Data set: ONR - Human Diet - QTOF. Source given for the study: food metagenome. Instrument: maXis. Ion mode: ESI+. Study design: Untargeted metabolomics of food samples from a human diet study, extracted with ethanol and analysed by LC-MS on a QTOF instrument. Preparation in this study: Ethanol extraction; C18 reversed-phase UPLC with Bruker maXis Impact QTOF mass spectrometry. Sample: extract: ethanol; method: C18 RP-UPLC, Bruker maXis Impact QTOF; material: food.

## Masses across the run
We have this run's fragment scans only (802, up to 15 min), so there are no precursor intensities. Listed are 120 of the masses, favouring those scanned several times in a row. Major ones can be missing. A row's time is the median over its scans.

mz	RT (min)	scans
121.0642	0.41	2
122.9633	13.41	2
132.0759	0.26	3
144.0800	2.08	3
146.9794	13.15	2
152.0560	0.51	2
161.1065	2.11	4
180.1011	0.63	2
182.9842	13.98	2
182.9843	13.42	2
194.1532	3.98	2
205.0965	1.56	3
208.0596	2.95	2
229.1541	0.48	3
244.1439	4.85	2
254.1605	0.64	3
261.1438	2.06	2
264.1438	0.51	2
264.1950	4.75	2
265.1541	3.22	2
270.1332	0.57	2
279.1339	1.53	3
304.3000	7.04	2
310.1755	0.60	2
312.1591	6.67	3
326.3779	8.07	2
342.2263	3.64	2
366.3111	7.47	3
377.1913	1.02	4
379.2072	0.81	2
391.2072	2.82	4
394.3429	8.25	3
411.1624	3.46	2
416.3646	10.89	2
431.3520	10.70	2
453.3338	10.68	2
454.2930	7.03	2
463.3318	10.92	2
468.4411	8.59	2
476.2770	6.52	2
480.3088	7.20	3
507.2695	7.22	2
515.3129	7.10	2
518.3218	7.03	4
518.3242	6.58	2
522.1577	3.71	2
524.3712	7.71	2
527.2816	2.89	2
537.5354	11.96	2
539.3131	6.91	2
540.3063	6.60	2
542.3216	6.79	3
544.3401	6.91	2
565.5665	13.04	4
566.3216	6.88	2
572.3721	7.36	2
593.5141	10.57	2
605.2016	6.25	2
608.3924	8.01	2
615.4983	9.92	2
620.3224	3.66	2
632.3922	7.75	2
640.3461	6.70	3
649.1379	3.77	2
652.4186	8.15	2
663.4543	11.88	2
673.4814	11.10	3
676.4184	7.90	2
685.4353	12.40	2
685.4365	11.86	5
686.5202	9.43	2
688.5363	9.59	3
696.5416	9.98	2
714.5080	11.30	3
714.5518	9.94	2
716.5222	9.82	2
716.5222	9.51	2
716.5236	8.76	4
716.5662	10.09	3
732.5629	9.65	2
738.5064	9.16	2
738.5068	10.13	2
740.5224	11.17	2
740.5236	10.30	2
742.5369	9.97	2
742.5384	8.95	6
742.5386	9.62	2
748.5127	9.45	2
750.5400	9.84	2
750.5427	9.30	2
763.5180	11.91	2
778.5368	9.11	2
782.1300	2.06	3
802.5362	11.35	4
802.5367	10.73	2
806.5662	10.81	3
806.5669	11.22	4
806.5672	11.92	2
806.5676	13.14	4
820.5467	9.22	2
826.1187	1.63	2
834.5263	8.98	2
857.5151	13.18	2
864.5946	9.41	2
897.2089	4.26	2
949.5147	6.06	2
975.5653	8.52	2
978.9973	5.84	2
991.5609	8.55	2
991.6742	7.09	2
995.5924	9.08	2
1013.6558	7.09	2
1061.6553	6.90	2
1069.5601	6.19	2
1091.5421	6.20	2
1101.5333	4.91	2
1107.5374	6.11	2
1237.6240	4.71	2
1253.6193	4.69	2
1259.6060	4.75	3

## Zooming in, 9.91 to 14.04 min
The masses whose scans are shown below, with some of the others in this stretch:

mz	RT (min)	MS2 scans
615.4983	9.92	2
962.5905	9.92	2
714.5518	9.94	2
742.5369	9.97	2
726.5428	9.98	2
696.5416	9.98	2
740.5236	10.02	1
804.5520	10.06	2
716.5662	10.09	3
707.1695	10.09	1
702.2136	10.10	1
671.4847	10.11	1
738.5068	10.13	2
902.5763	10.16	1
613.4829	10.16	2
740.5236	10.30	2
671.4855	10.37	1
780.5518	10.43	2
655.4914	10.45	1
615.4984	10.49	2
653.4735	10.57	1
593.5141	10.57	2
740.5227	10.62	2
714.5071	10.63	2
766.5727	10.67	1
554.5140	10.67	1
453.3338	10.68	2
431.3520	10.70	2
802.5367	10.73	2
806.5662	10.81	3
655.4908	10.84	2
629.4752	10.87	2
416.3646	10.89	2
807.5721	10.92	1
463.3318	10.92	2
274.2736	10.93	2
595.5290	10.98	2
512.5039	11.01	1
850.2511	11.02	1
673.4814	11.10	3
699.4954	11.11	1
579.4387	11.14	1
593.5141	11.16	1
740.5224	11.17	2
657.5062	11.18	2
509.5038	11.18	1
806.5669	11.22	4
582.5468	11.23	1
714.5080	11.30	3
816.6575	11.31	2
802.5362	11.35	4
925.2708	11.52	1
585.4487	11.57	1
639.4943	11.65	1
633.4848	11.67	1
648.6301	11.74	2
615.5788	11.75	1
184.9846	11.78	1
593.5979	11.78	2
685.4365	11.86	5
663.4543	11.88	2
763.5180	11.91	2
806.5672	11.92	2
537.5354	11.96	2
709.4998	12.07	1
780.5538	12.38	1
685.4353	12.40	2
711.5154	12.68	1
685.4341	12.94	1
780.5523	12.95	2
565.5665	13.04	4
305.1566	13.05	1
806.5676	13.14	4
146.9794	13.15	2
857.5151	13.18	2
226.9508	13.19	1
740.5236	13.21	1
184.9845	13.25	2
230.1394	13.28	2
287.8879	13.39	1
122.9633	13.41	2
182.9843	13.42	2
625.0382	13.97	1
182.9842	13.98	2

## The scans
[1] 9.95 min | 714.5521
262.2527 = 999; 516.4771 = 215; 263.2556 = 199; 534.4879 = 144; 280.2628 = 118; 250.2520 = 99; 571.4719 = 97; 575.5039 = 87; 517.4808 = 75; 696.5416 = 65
A weak lead: HexCer 34:2;O3, C40H75NO9, [M+H]+. Confidence 0.52.
Annotated peaks: 250.2520: C17H32N+; 262.2527: C18H32N+; 280.2628: C18H34NO+; 516.4771: C34H62NO2+ (loss of C6H14O7); 534.4879: C34H64NO3+ (loss of C6H12O6); 571.4719: C37H63O4+; 575.5039: C37H67O4+ (loss of C3H9NO5); 696.5416: C40H74NO8+ (loss of H2O)

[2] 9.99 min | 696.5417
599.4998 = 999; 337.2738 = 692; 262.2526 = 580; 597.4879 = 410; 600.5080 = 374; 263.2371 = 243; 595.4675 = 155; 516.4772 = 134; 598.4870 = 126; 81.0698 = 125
Appears at about the same time as scan 1, and the two masses fit one molecule, C40H75NO9, as [M+H]+ there and [M+H-H2O]+ here. Without that clue: A weak lead: HexCer 34:3;O2, C40H73NO8, [M+H]+. Confidence 0.60.
Annotated peaks: 81.0698: C6H9+; 262.2526: C18H32N+; 263.2371: C18H31O+; 337.2738: C21H37O3+; 516.4772: C34H62NO2+ (loss of C6H12O6); 595.4675: C39H63O4+; 597.4879: C39H65O4+; 599.4998: C39H67O4+; 600.5080: C39H68O4+•

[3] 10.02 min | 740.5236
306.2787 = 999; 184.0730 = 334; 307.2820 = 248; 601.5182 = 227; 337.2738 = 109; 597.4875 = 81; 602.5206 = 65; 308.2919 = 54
[M+H]+ of C41H74NO8P; probably LNAPE 18:2/N-18:2, CCCCCC=CCC=CCCCCCCCC(=O)NCCOP(=O)(O)OCC(O)COC(=O)CCCCCCCC=CCC=CCCCCC or a near isomer. Confidence 0.77. Likely class: Glycerophospholipids.
Annotated peaks: 184.0730: C5H15NO4P+; 306.2787: C20H36NO+; 308.2919: C20H38NO+; 337.2738: C21H37O3+; 597.4875: C39H65O4+; 601.5182: C39H69O4+ (loss of C2H6NO4P)

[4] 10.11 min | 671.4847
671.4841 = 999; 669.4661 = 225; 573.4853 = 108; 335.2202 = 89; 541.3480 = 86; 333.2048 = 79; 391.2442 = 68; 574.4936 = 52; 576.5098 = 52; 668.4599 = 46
Best ion formula, uncertain: C39H68NaO7+. This scan alone may not settle the call. Confidence 0.70.
Annotated peaks: 333.2048: C20H29O4+; 541.3480: C31H50NaO6+ (loss of C8H18O); 576.5098: C37H68O4+•; 671.4841: C39H68NaO7+ precursor

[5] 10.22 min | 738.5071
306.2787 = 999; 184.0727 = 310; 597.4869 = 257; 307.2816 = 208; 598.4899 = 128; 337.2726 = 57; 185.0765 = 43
Best ion formula, uncertain: C41H73NO8P+. Confidence 0.81. Likely class: Glycerophospholipids.
Annotated peaks: 184.0727: C5H15NO4P+; 306.2787: C20H36NO+; 337.2726: C21H37O3+; 597.4869: C39H65O4+ (loss of C2H8NO4P)

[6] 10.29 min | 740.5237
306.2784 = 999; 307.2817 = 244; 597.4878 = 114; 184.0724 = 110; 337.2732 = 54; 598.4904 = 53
[M+H]+ of C41H74NO8P; probably LNAPE 18:2/N-18:2, CCCCCC=CCC=CCCCCCCCC(=O)NCCOP(=O)(O)OCC(O)COC(=O)CCCCCCCC=CCC=CCCCCC or a near isomer. Confidence 0.77. Likely class: Glycerophospholipids.
Annotated peaks: 184.0724: C5H15NO4P+; 306.2784: C20H36NO+; 337.2732: C21H37O3+; 597.4878: C39H65O4+

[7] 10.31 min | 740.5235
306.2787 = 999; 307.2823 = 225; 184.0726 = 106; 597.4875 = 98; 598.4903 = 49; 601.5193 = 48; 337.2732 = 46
[M+H]+ of C41H74NO8P; probably LNAPE 18:2/N-18:2, CCCCCC=CCC=CCCCCCCCC(=O)NCCOP(=O)(O)OCC(O)COC(=O)CCCCCCCC=CCC=CCCCCC or a near isomer. Confidence 0.77. Likely class: Glycerophospholipids.
Annotated peaks: 184.0726: C5H15NO4P+; 306.2787: C20H36NO+; 337.2732: C21H37O3+; 597.4875: C39H65O4+; 598.4903: C35H69NO4P+ (loss of C6H6O4); 601.5193: C39H69O4+ (loss of C2H6NO4P)

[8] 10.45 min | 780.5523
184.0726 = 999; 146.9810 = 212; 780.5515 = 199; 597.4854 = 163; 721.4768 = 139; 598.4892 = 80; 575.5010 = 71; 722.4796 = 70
Best ion formula, uncertain: C42H80NNaO8P+. Confidence 0.62. Likely class: Glycerophospholipids.
Annotated peaks: 146.9810: C2H5NaO4P+; 721.4768: C39H71NaO8P+ (loss of C3H9N); 780.5515: C42H80NNaO8P+ precursor

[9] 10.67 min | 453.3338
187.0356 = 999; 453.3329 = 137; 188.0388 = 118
Best ion formula, uncertain: C28H46NaO3+. Confidence 0.58.
Annotated peaks: 187.0356: C9H8NaO3+; 453.3329: C28H46NaO3+ precursor
Ranked candidates for C28H46O3 [M+Na]+: Cc1c(O)cc2c(c1C=O)OC(C)(CCCC(C)CCCC(C)CCCC(C)C)CC2: 0.11; Cc1cc(O)c(C=O)c2c1OC(C)(CCCC(C)CCCC(C)CCCC(C)C)CC2: 0.10; CC(=O)c1c(O)ccc2c1OC(C)(CCCC(C)CCCC(C)CCCC(C)C)CC2: 0.06; CC(=O)c1cc2c(cc1O)OC(C)(CCCC(C)CCCC(C)CCCC(C)C)CC2: 0.04; something else: 0.69

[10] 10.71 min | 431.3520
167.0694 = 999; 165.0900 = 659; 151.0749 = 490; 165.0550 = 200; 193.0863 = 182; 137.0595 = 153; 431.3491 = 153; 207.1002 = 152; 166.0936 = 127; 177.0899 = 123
Ion C28H47O3+, likely [M+H]+ of C28H46O3; structure open. Confidence 0.70.
Annotated peaks: 137.0595: C8H9O2+; 151.0749: C9H11O2+; 165.0550: C9H9O3+; 165.0900: C10H13O2+; 167.0694: C9H11O3+; 177.0899: C11H13O2+; 193.0863: C11H13O3+; 207.1002: C12H15O3+; 431.3491: C28H47O3+ precursor
Ranked candidates for C28H46O3 [M+H]+: CC1=C(C)C2=C(CCC(C)(CCCC(C)CCCC(C)CCCC(C)C)O2)C(=O)C1=O: 0.11; CC(=CCC1=C(O)C(C)=C(C)C(=O)C1=O)CCCC(C)CCCC(C)CCCC(C)C: 0.06; Cc1c(O)cc2c(c1C)OC(C)(CCCC(C)CCCC(C)CCCC(C)C)CC2=O: 0.05; Cc1c(O)cc2c(c1C=O)OC(C)(CCCC(C)CCCC(C)CCCC(C)C)CC2: 0.03; something else: 0.75

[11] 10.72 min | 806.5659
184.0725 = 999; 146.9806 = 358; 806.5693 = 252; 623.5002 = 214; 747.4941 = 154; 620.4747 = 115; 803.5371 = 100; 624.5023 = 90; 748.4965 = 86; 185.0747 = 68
Ion C46H81NO8P+, likely [M+H]+ of C46H80NO8P; structure open. Confidence 0.89. Likely class: Glycerophospholipids.
Annotated peaks: 184.0725: C5H15NO4P+; 747.4941: C43H72O8P+ (loss of C3H9N); 806.5693: C46H81NO8P+ precursor

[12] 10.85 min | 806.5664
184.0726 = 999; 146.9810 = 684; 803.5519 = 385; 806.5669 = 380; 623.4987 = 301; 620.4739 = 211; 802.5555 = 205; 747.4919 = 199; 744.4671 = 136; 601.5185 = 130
Ion C46H81NO8P+, likely [M+H]+ of C46H80NO8P; structure open. Confidence 0.88. Likely class: Glycerophospholipids.
Annotated peaks: 184.0726: C5H15NO4P+; 601.5185: C39H69O4+; 747.4919: C43H72O8P+ (loss of C3H9N); 806.5669: C46H81NO8P+ precursor

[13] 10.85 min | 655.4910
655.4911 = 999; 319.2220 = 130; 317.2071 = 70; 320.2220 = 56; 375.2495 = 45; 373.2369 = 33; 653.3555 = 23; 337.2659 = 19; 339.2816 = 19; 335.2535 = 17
Ion C39H68NaO6+, likely [M+Na]+ of C39H68O6; structure open. Confidence 0.71.
Annotated peaks: 317.2071: C18H30NaO3+; 319.2220: C18H32NaO3+; 335.2535: C19H36NaO3+; 373.2369: C23H33O4+; 655.4911: C39H68NaO6+ precursor

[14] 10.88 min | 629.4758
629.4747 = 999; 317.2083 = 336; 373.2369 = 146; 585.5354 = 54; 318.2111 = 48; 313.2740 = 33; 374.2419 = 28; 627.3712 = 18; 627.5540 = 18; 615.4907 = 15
Best ion formula, uncertain: C37H66NaO6+.
Annotated peaks: 313.2740: C19H37O3+; 629.4747: C37H66NaO6+ precursor

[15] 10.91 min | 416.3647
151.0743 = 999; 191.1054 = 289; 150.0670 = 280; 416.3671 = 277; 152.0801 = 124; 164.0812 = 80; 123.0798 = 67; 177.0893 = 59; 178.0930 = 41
Candidate ion formulas, none certain: C26H46N3O+, score 0.15; C24H51NO2P+, score 0.10. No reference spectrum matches.

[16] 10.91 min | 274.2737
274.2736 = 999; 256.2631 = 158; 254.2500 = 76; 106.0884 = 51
The ion is C16H36NO2+. Confidence 1.00.
Annotated peaks: 256.2631: C16H34NO+ (loss of H2O); 274.2736: C16H36NO2+ precursor

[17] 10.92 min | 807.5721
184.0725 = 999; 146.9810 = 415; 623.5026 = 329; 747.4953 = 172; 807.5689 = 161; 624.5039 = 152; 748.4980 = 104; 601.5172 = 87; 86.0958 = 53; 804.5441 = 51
Likely the lipid PC 38:6 (C46H80NO8P, [M+H]+). What was isolated is the M+1 isotope of that ion. Confidence 0.83.

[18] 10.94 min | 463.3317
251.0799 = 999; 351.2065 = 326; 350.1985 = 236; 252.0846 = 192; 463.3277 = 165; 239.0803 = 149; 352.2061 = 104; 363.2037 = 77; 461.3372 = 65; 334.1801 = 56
Tentatively 1,4-bis(octylamino)anthracene-9,10-dione, CCCCCCCCNc1ccc(NCCCCCCCC)c2c1C(=O)c1ccccc1C2=O or a related isomer (C30H42N2O2, [M+H]+). Confidence 0.52. Likely class: Anthracenes.
Annotated peaks: 239.0803: C14H11N2O2+; 251.0799: C15H11N2O2+; 334.1801: C22H24NO2+ (loss of C8H19N); 350.1985: C22H26N2O2+•; 351.2065: C22H27N2O2+ (loss of C8H16); 363.2037: C23H27N2O2+ (loss of C7H16); 463.3277: C30H43N2O2+ precursor
Ranked candidates for C30H42N2O2 [M+H]+: 1,4-bis(octylamino)anthracene-9,10-dione, CCCCCCCCNc1ccc(NCCCCCCCC)c2c1C(=O)c1ccccc1C2=O: 0.26; 1,4-bis(2-ethylhexylamino)anthracene-9,10-dione, CCCCC(CC)CNc1ccc(NCC(CC)CCCC)c2c1C(=O)c1ccccc1C2=O: 0.26; something else: 0.48

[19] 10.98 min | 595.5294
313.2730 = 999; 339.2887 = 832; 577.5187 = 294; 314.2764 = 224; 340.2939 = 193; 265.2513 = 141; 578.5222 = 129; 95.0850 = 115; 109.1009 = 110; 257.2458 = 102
Best ion formula, uncertain: C37H71O5+.
Annotated peaks: 95.0850: C7H11+; 109.1009: C8H13+; 257.2458: C16H33O2+; 265.2513: C18H33O+; 313.2730: C19H37O3+; 339.2887: C21H39O3+; 577.5187: C37H69O4+ (loss of H2O)

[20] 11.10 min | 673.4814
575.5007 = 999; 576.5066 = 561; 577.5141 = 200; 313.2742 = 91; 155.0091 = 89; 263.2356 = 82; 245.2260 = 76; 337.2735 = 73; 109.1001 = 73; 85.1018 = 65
Ion C37H70O8P+, likely [M+H]+ of C37H69O8P; structure open. Confidence 0.98. Likely class: Glycerophospholipids.
Annotated peaks: 85.1018: C6H13+; 109.1001: C8H13+; 155.0091: C3H8O5P+; 245.2260: C18H29+; 263.2356: C18H31O+; 313.2742: C19H37O3+; 337.2735: C21H37O3+; 575.5007: C37H67O4+ (loss of H3PO4); 576.5066: C37H68O4+•; 577.5141: C37H69O4+ (loss of HO4P)

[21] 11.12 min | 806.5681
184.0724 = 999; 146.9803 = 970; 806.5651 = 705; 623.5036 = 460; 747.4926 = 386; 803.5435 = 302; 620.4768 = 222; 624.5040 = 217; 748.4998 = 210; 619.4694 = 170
Ion C46H81NO8P+, likely [M+H]+ of C46H80NO8P; structure open. Confidence 0.88. Likely class: Glycerophospholipids. This scan alone may not settle the call.
Annotated peaks: 184.0724: C5H15NO4P+; 619.4694: C34H68O7P+ (loss of C12H13NO); 620.4768: C37H67NO4P+ (loss of C9H14O4); 747.4926: C43H72O8P+ (loss of C3H9N); 748.4998: C43H73O8P+•; 806.5651: C46H81NO8P+ precursor

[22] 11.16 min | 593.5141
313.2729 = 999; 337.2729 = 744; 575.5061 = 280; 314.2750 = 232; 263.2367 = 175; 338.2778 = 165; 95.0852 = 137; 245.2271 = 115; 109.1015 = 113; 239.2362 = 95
Ion C37H69O5+, likely [M+H]+ of C37H68O5; structure open. Confidence 1.00. Likely class: Glycerolipids.
Annotated peaks: 95.0852: C7H11+; 109.1015: C8H13+; 239.2362: C16H31O+; 245.2271: C18H29+; 263.2367: C18H31O+; 313.2729: C19H37O3+; 337.2729: C21H37O3+

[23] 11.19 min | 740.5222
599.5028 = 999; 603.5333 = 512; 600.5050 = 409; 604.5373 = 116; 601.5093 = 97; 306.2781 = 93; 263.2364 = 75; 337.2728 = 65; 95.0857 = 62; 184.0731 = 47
Lipid: PE 36:4 (C41H74NO8P, [M+H]+).
Annotated peaks: 95.0857: C7H11+; 263.2364: C18H31O+; 306.2781: C20H36NO+; 337.2728: C21H37O3+; 599.5028: C39H67O4+ (loss of C2H8NO4P); 603.5333: C39H71O4+ (loss of C2H4NO4P)

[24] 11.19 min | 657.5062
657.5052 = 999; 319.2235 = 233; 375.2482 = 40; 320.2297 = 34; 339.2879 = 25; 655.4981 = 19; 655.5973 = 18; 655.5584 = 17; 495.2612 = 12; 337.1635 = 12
Best ion formula, uncertain: C39H70NaO6+.
Annotated peaks: 375.2482: C21H36NaO4+; 657.5052: C39H70NaO6+ precursor

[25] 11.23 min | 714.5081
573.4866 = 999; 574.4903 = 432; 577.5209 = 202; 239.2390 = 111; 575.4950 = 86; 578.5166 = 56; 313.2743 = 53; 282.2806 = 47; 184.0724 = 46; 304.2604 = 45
Level 3: PE 34:3 | C39H72NO8P | [M+H]+.
Annotated peaks: 304.2604: C20H34NO+; 573.4866: C37H65O4+ (loss of C2H8NO4P)

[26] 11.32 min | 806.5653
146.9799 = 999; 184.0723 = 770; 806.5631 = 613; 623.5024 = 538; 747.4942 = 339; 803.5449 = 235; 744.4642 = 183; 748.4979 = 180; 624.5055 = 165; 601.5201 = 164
The ion is C46H81NO8P+. Confidence 0.95. Likely class: Glycerophospholipids.
Annotated peaks: 184.0723: C5H15NO4P+; 747.4942: C43H72O8P+ (loss of C3H9N); 748.4979: C43H73O8P+•; 806.5631: C46H81NO8P+ precursor

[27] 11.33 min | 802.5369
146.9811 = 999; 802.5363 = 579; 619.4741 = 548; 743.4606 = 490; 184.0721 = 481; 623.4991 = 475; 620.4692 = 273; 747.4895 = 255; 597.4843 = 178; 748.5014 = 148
Ion C44H78NNaO8P+, likely [M+Na]+ of C44H78NO8P; structure open. Confidence 0.88. Likely class: Glycerophospholipids. This scan alone may not settle the call.
Annotated peaks: 146.9811: C2H5NaO4P+; 743.4606: C41H69NaO8P+ (loss of C3H9N); 802.5363: C44H78NNaO8P+ precursor

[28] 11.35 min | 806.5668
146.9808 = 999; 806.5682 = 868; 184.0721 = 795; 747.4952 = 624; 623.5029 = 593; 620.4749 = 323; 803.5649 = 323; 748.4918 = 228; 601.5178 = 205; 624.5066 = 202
Likely the lipid PC 36:3 (C44H82NO8P, [M+Na]+). Confidence 0.80.
Annotated peaks: 146.9808: C2H5NaO4P+; 623.5029: C41H67O4+; 747.4952: C41H73NaO8P+ (loss of C3H9N); 806.5682: C44H82NNaO8P+ precursor

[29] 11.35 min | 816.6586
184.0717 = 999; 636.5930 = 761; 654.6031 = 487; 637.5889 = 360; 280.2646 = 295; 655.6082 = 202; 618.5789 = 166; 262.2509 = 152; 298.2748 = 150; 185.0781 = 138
Neutral losses: C6H10O5 to 654.6031, C6H12O6 to 636.5930. No formula scored well. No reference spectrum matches.

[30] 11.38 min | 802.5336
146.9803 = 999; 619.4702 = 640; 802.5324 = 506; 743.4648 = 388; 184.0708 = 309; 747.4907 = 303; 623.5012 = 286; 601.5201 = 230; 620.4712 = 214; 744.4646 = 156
Ion C44H78NNaO8P+, likely [M+Na]+ of C44H78NO8P; structure open. Confidence 0.89. Likely class: Glycerophospholipids.
Annotated peaks: 146.9803: C2H5NaO4P+; 744.4646: C41H70NaO8P+•; 802.5324: C44H78NNaO8P+ precursor

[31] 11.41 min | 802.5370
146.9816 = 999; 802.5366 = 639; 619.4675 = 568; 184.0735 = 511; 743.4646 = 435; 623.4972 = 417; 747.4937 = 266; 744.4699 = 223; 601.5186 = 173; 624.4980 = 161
Ion C44H78NNaO8P+, likely [M+Na]+ of C44H78NO8P; structure open. Confidence 0.89. Likely class: Glycerophospholipids.
Annotated peaks: 146.9816: C2H5NaO4P+; 601.5186: C39H69O4+; 744.4699: C41H70NaO8P+•; 802.5366: C44H78NNaO8P+ precursor

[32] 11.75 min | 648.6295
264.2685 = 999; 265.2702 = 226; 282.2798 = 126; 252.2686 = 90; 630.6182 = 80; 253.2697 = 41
[M+H]+ of Cer 18:1;O2/24:1, C42H81NO3 (rule-based lipid annotation).
Annotated peaks: 252.2686: C17H34N+; 264.2685: C18H34N+; 282.2798: C18H36NO+; 630.6182: C42H80NO2+ (loss of H2O)

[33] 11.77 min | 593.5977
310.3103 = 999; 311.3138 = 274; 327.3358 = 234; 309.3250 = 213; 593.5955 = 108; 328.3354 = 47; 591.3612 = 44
[M+H]+ of C38H76N2O2; probably CCCCCCCCCCCCCCCCCC(=O)NCCNC(=O)CCCCCCCCCCCCCCCCC or a near isomer. Confidence 0.75. Likely class: Fatty Acyls.
Annotated peaks: 309.3250: C20H41N2+; 310.3103: C20H40NO+; 327.3358: C20H43N2O+; 593.5955: C38H77N2O2+ precursor

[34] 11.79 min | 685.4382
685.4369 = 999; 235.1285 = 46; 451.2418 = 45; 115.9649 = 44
Best ion formula, uncertain: C42H63NaO4P+. This ion alone may not settle the call.

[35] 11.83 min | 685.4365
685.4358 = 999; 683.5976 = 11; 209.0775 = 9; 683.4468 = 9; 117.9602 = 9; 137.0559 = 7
Best ion formula, uncertain: C42H63NaO4P+. This ion alone may not settle the call.

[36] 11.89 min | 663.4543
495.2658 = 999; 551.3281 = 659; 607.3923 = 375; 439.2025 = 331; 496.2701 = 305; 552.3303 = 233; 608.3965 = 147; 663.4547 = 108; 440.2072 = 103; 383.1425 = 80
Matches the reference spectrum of Tris(2,4-di-tert-butylphenyl)phosphate. Formula C42H63O4P, ion [M+H]+, structure CC(C)(C)c1ccc(OP(=O)(Oc2ccc(C(C)(C)C)cc2C(C)(C)C)Oc2ccc(C(C)(C)C)cc2C(C)(C)C)c(C(C)(C)C)c1. Class: Organic phosphoric acids and derivatives.
Annotated peaks: 439.2025: C26H32O4P+; 495.2658: C30H40O4P+ (loss of C12H24); 551.3281: C34H48O4P+ (loss of C8H16); 607.3923: C38H56O4P+ (loss of C4H8); 663.4547: C42H64O4P+ precursor

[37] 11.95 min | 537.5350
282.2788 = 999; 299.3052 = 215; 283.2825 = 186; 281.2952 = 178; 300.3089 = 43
Tentatively N-[2-(hexadecanoylamino)ethyl]hexadecanamide, CCCCCCCCCCCCCCCC(=O)NCCNC(=O)CCCCCCCCCCCCCCC or a related isomer (C34H68N2O2, [M+H]+). Confidence 0.68. Likely class: Fatty Acyls.
Annotated peaks: 281.2952: C18H37N2+; 282.2788: C18H36NO+; 299.3052: C18H39N2O+

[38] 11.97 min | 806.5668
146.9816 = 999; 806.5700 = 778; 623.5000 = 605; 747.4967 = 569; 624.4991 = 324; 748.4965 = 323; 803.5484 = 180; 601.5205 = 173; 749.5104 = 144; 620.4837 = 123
Best ion formula, uncertain: C44H82NNaO8P+. Confidence 0.74. Likely class: Glycerophospholipids.
Annotated peaks: 146.9816: C2H5NaO4P+; 748.4965: C41H74NaO8P+•; 806.5700: C44H82NNaO8P+ precursor

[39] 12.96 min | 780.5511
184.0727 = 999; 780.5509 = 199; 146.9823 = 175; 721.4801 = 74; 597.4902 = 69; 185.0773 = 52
Best ion formula, uncertain: C42H80NNaO8P+. Confidence 0.62. Likely class: Glycerophospholipids.

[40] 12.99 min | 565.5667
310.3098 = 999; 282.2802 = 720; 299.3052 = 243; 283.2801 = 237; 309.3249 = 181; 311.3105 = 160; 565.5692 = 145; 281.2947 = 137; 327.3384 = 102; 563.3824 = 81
Best ion formula, uncertain: C36H73N2O2+. The call may need more than this one scan. Confidence 0.83.
Annotated peaks: 281.2947: C18H37N2+; 299.3052: C18H39N2O+; 309.3249: C20H41N2+; 310.3098: C20H40NO+; 565.5692: C36H73N2O2+ precursor
Ranked candidates for C36H72N2O2 [M+H]+: N-[2-(hexadecanoylamino)ethyl]octadecanamide, CCCCCCCCCCCCCCCCCC(=O)NCCNC(=O)CCCCCCCCCCCCCCC: 0.11; CCCCCCCCCCCCCCCC(=O)NCCN(CC)C(=O)CCCCCCCCCCCCCCC (in silico): 0.05; something else: 0.84

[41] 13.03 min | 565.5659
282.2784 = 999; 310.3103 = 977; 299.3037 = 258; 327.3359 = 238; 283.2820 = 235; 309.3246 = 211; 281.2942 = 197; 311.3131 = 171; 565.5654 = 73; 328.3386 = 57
Tentatively N-[2-(hexadecanoylamino)ethyl]octadecanamide, CCCCCCCCCCCCCCCCCC(=O)NCCNC(=O)CCCCCCCCCCCCCCC or a related isomer (C36H72N2O2, [M+H]+). Confidence 0.52. Likely class: Fatty Acyls.
Annotated peaks: 281.2942: C18H37N2+; 282.2784: C18H36NO+; 299.3037: C18H39N2O+; 309.3246: C20H41N2+; 310.3103: C20H40NO+; 327.3359: C20H43N2O+; 565.5654: C36H73N2O2+ precursor
Ranked candidates for C36H72N2O2 [M+H]+: N-[2-(hexadecanoylamino)ethyl]octadecanamide, CCCCCCCCCCCCCCCCCC(=O)NCCNC(=O)CCCCCCCCCCCCCCC: 0.43; something else: 0.57

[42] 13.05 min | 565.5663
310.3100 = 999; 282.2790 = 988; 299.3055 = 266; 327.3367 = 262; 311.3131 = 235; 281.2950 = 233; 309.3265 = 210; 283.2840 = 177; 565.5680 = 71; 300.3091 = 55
Tentatively N-[2-(hexadecanoylamino)ethyl]octadecanamide, CCCCCCCCCCCCCCCCCC(=O)NCCNC(=O)CCCCCCCCCCCCCCC or a related isomer (C36H72N2O2, [M+H]+). Confidence 0.52. Likely class: Fatty Acyls.
Annotated peaks: 281.2950: C18H37N2+; 282.2790: C18H36NO+; 299.3055: C18H39N2O+; 309.3265: C20H41N2+; 310.3100: C20H40NO+; 327.3367: C20H43N2O+; 565.5680: C36H73N2O2+ precursor
Ranked candidates for C36H72N2O2 [M+H]+: N-[2-(hexadecanoylamino)ethyl]octadecanamide, CCCCCCCCCCCCCCCCCC(=O)NCCNC(=O)CCCCCCCCCCCCCCC: 0.43; something else: 0.57

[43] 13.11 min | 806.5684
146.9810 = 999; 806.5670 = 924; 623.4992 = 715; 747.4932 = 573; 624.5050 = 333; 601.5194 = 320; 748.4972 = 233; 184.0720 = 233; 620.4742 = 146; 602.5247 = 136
Best ion formula, uncertain: C44H82NNaO8P+. Confidence 0.74. Likely class: Glycerophospholipids.
Annotated peaks: 146.9810: C2H5NaO4P+; 747.4932: C41H73NaO8P+ (loss of C3H9N); 806.5670: C44H82NNaO8P+ precursor

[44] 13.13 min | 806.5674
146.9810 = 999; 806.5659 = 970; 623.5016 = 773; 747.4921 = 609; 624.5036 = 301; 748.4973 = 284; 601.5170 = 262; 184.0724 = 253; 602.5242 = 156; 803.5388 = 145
Best ion formula, uncertain: C44H82NNaO8P+. Confidence 0.74. Likely class: Glycerophospholipids.
Annotated peaks: 146.9810: C2H5NaO4P+; 747.4921: C41H73NaO8P+ (loss of C3H9N); 806.5659: C44H82NNaO8P+ precursor

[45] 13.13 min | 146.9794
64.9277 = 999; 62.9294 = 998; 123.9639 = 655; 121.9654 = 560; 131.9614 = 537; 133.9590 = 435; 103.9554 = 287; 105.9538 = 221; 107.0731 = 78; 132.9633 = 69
Reads as inorganic or metal-containing ion. Confidence 0.80.

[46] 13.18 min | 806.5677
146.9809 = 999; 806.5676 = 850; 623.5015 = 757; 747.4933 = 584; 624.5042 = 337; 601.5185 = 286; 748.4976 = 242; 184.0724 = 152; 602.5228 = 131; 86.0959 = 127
Best ion formula, uncertain: C44H82NNaO8P+. Confidence 0.74. Likely class: Glycerophospholipids.
Annotated peaks: 86.0959: C5H12N+; 146.9809: C2H5NaO4P+; 601.5185: C39H69O4+; 747.4933: C41H73NaO8P+ (loss of C3H9N); 806.5676: C44H82NNaO8P+ precursor

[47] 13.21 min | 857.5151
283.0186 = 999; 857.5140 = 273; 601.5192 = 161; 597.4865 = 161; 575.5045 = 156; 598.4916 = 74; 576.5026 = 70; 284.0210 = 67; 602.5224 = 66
Ion C43H79NaO13P+, likely [M+Na]+ of C43H79O13P; structure open. Confidence 0.98. Likely class: Glycerophospholipids.
Annotated peaks: 575.5045: C37H67O4+; 601.5192: C39H69O4+; 857.5140: C43H79NaO13P+ precursor

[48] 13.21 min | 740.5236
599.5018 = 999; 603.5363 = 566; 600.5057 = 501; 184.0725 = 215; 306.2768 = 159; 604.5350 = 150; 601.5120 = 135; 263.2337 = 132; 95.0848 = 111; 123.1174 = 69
The ion is C41H75NO8P+. Confidence 1.00. Likely class: Glycerophospholipids.
Annotated peaks: 95.0848: C7H11+; 123.1174: C9H15+; 184.0725: C5H15NO4P+; 306.2768: C20H36NO+; 599.5018: C39H67O4+ (loss of C2H8NO4P); 600.5057: C35H71NO4P+ (loss of C6H4O4); 603.5363: C39H71O4+ (loss of C2H4NO4P)

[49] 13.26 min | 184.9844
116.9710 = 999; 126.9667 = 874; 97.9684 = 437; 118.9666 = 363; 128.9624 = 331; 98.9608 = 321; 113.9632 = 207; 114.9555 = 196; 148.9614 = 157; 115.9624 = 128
Reads as inorganic or metal-containing ion. Confidence 0.80.

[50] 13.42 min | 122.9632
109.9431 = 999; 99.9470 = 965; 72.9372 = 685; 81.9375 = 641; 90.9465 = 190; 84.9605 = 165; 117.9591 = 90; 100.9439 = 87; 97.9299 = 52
Reads as inorganic or metal-containing ion. Confidence 0.80.

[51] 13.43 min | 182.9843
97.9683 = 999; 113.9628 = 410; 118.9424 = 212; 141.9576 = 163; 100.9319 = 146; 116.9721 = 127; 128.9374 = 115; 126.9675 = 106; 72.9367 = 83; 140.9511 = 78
Reads as inorganic or metal-containing ion. Confidence 0.80.

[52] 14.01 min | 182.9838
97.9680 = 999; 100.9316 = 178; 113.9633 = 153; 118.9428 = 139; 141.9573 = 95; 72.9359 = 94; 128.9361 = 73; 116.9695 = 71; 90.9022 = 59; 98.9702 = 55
Reads as inorganic or metal-containing ion. Confidence 0.80.

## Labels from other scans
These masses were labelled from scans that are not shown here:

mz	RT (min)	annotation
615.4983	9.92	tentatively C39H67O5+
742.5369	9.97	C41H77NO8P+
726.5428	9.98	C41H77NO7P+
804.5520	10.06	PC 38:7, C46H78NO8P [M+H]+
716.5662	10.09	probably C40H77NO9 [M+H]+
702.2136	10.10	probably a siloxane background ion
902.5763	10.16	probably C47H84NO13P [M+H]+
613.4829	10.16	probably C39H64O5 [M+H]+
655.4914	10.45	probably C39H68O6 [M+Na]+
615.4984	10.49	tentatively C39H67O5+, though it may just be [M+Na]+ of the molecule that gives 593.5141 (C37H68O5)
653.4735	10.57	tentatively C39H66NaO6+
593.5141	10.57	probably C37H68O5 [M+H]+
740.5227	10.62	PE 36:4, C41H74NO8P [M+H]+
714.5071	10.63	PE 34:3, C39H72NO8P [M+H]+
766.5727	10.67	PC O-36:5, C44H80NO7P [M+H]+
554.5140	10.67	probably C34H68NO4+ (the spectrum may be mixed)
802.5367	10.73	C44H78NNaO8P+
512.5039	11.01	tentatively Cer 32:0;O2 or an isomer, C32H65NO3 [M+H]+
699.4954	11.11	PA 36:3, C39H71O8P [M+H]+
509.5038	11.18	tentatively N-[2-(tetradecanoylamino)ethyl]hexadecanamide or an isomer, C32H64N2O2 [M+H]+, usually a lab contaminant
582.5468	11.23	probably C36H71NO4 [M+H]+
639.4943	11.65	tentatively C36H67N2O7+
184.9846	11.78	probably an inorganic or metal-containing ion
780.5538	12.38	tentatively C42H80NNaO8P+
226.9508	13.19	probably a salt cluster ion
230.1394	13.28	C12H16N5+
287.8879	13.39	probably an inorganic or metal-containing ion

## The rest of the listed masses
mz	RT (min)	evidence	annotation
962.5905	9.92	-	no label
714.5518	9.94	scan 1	tentatively HexCer 34:2;O3, C40H75NO9 [M+H]+
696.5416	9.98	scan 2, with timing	tentatively HexCer 34:3;O2, C40H73NO8 [M+H]+, though it may just be [M+H-H2O]+ of the molecule that gives 714.5518 (tentatively HexCer 34:2;O3)
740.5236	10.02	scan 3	likely LNAPE 18:2/N-18:2 or an isomer, C41H74NO8P [M+H]+
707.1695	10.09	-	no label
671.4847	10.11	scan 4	tentatively C39H68NaO7+
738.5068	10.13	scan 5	tentatively C41H73NO8P+
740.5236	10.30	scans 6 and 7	likely LNAPE 18:2/N-18:2 or an isomer, C41H74NO8P [M+H]+
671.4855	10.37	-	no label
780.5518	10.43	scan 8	tentatively C42H80NNaO8P+
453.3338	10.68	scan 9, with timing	probably [M+Na]+ of the molecule that gives 431.3520 (C28H46O3)
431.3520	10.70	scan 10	probably C28H46O3 [M+H]+
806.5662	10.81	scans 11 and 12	probably C46H80NO8P [M+H]+
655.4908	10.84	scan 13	probably C39H68O6 [M+Na]+
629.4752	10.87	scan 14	tentatively C37H66NaO6+
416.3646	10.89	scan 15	no label
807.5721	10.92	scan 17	perhaps an isotope peak of C46H81NO8P+
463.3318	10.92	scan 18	tentatively 1,4-bis(octylamino)anthracene-9,10-dione or an isomer, C30H42N2O2 [M+H]+, usually a lab contaminant
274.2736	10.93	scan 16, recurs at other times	C16H36NO2+ (perhaps background, or a peak's tail)
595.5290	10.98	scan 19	tentatively C37H71O5+
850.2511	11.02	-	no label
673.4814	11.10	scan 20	probably C37H69O8P [M+H]+
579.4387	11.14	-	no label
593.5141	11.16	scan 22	probably C37H68O5 [M+H]+
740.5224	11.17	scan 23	PE 36:4, C41H74NO8P [M+H]+
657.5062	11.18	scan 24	tentatively C39H70NaO6+
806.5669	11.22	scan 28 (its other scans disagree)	likely PC 36:3, C44H82NO8P [M+Na]+
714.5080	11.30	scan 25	PE 34:3, C39H72NO8P [M+H]+
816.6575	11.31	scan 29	no label
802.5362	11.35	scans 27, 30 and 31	probably C44H78NO8P [M+Na]+
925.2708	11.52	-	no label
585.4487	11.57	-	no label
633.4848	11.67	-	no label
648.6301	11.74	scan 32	Cer 18:1;O2/24:1, C42H81NO3 [M+H]+
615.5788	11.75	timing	probably [M+Na]+ of the molecule that gives 593.5979 (C38H76N2O2), usually a lab contaminant
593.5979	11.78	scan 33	likely CCCCCCCCCCCCCCCCCC(=O)NCCNC(=O)CCCCCCCCCCCCCCCCC or an isomer, C38H76N2O2 [M+H]+, usually a lab contaminant
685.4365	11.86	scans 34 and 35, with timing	probably [M+Na]+ of the molecule that gives 663.4543 (putatively Tris(2,4-di-tert-butylphenyl)phosphate), usually a lab contaminant
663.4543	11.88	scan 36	putatively Tris(2,4-di-tert-butylphenyl)phosphate, C42H63O4P [M+H]+, usually a lab contaminant
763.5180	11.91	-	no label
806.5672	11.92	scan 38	tentatively C44H82NNaO8P+
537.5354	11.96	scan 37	tentatively N-[2-(hexadecanoylamino)ethyl]hexadecanamide or an isomer, C34H68N2O2 [M+H]+, usually a lab contaminant
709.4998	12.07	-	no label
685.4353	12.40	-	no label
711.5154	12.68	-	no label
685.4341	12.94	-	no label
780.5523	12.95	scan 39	tentatively C42H80NNaO8P+
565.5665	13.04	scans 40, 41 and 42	tentatively N-[2-(hexadecanoylamino)ethyl]octadecanamide or an isomer, C36H72N2O2 [M+H]+, usually a lab contaminant
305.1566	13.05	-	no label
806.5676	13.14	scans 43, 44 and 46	tentatively C44H82NNaO8P+
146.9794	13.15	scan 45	probably an inorganic or metal-containing ion
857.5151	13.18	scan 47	probably C43H79O13P [M+Na]+
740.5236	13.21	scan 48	C41H75NO8P+
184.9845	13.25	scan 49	probably an inorganic or metal-containing ion
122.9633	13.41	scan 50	probably an inorganic or metal-containing ion
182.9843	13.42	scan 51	probably an inorganic or metal-containing ion
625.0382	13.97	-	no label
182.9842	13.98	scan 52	probably an inorganic or metal-containing ion

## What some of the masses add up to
- At 10.70 min, 2 masses probably come from one molecule, C28H46O3: 431.3520 [M+H]+ and 453.3338 [M+Na]+.
- At 11.78 min, 2 masses probably come from one molecule, likely CCCCCCCCCCCCCCCCCC(=O)NCCNC(=O)CCCCCCCCCCCCCCCCC or an isomer (C38H76N2O2), usually a lab contaminant: 593.5979 [M+H]+ and 615.5788 [M+Na]+.
- At 11.88 min, 2 masses probably come from one molecule, putatively Tris(2,4-di-tert-butylphenyl)phosphate (C42H63O4P), usually a lab contaminant: 663.4543 [M+H]+ and 685.4365 [M+Na]+.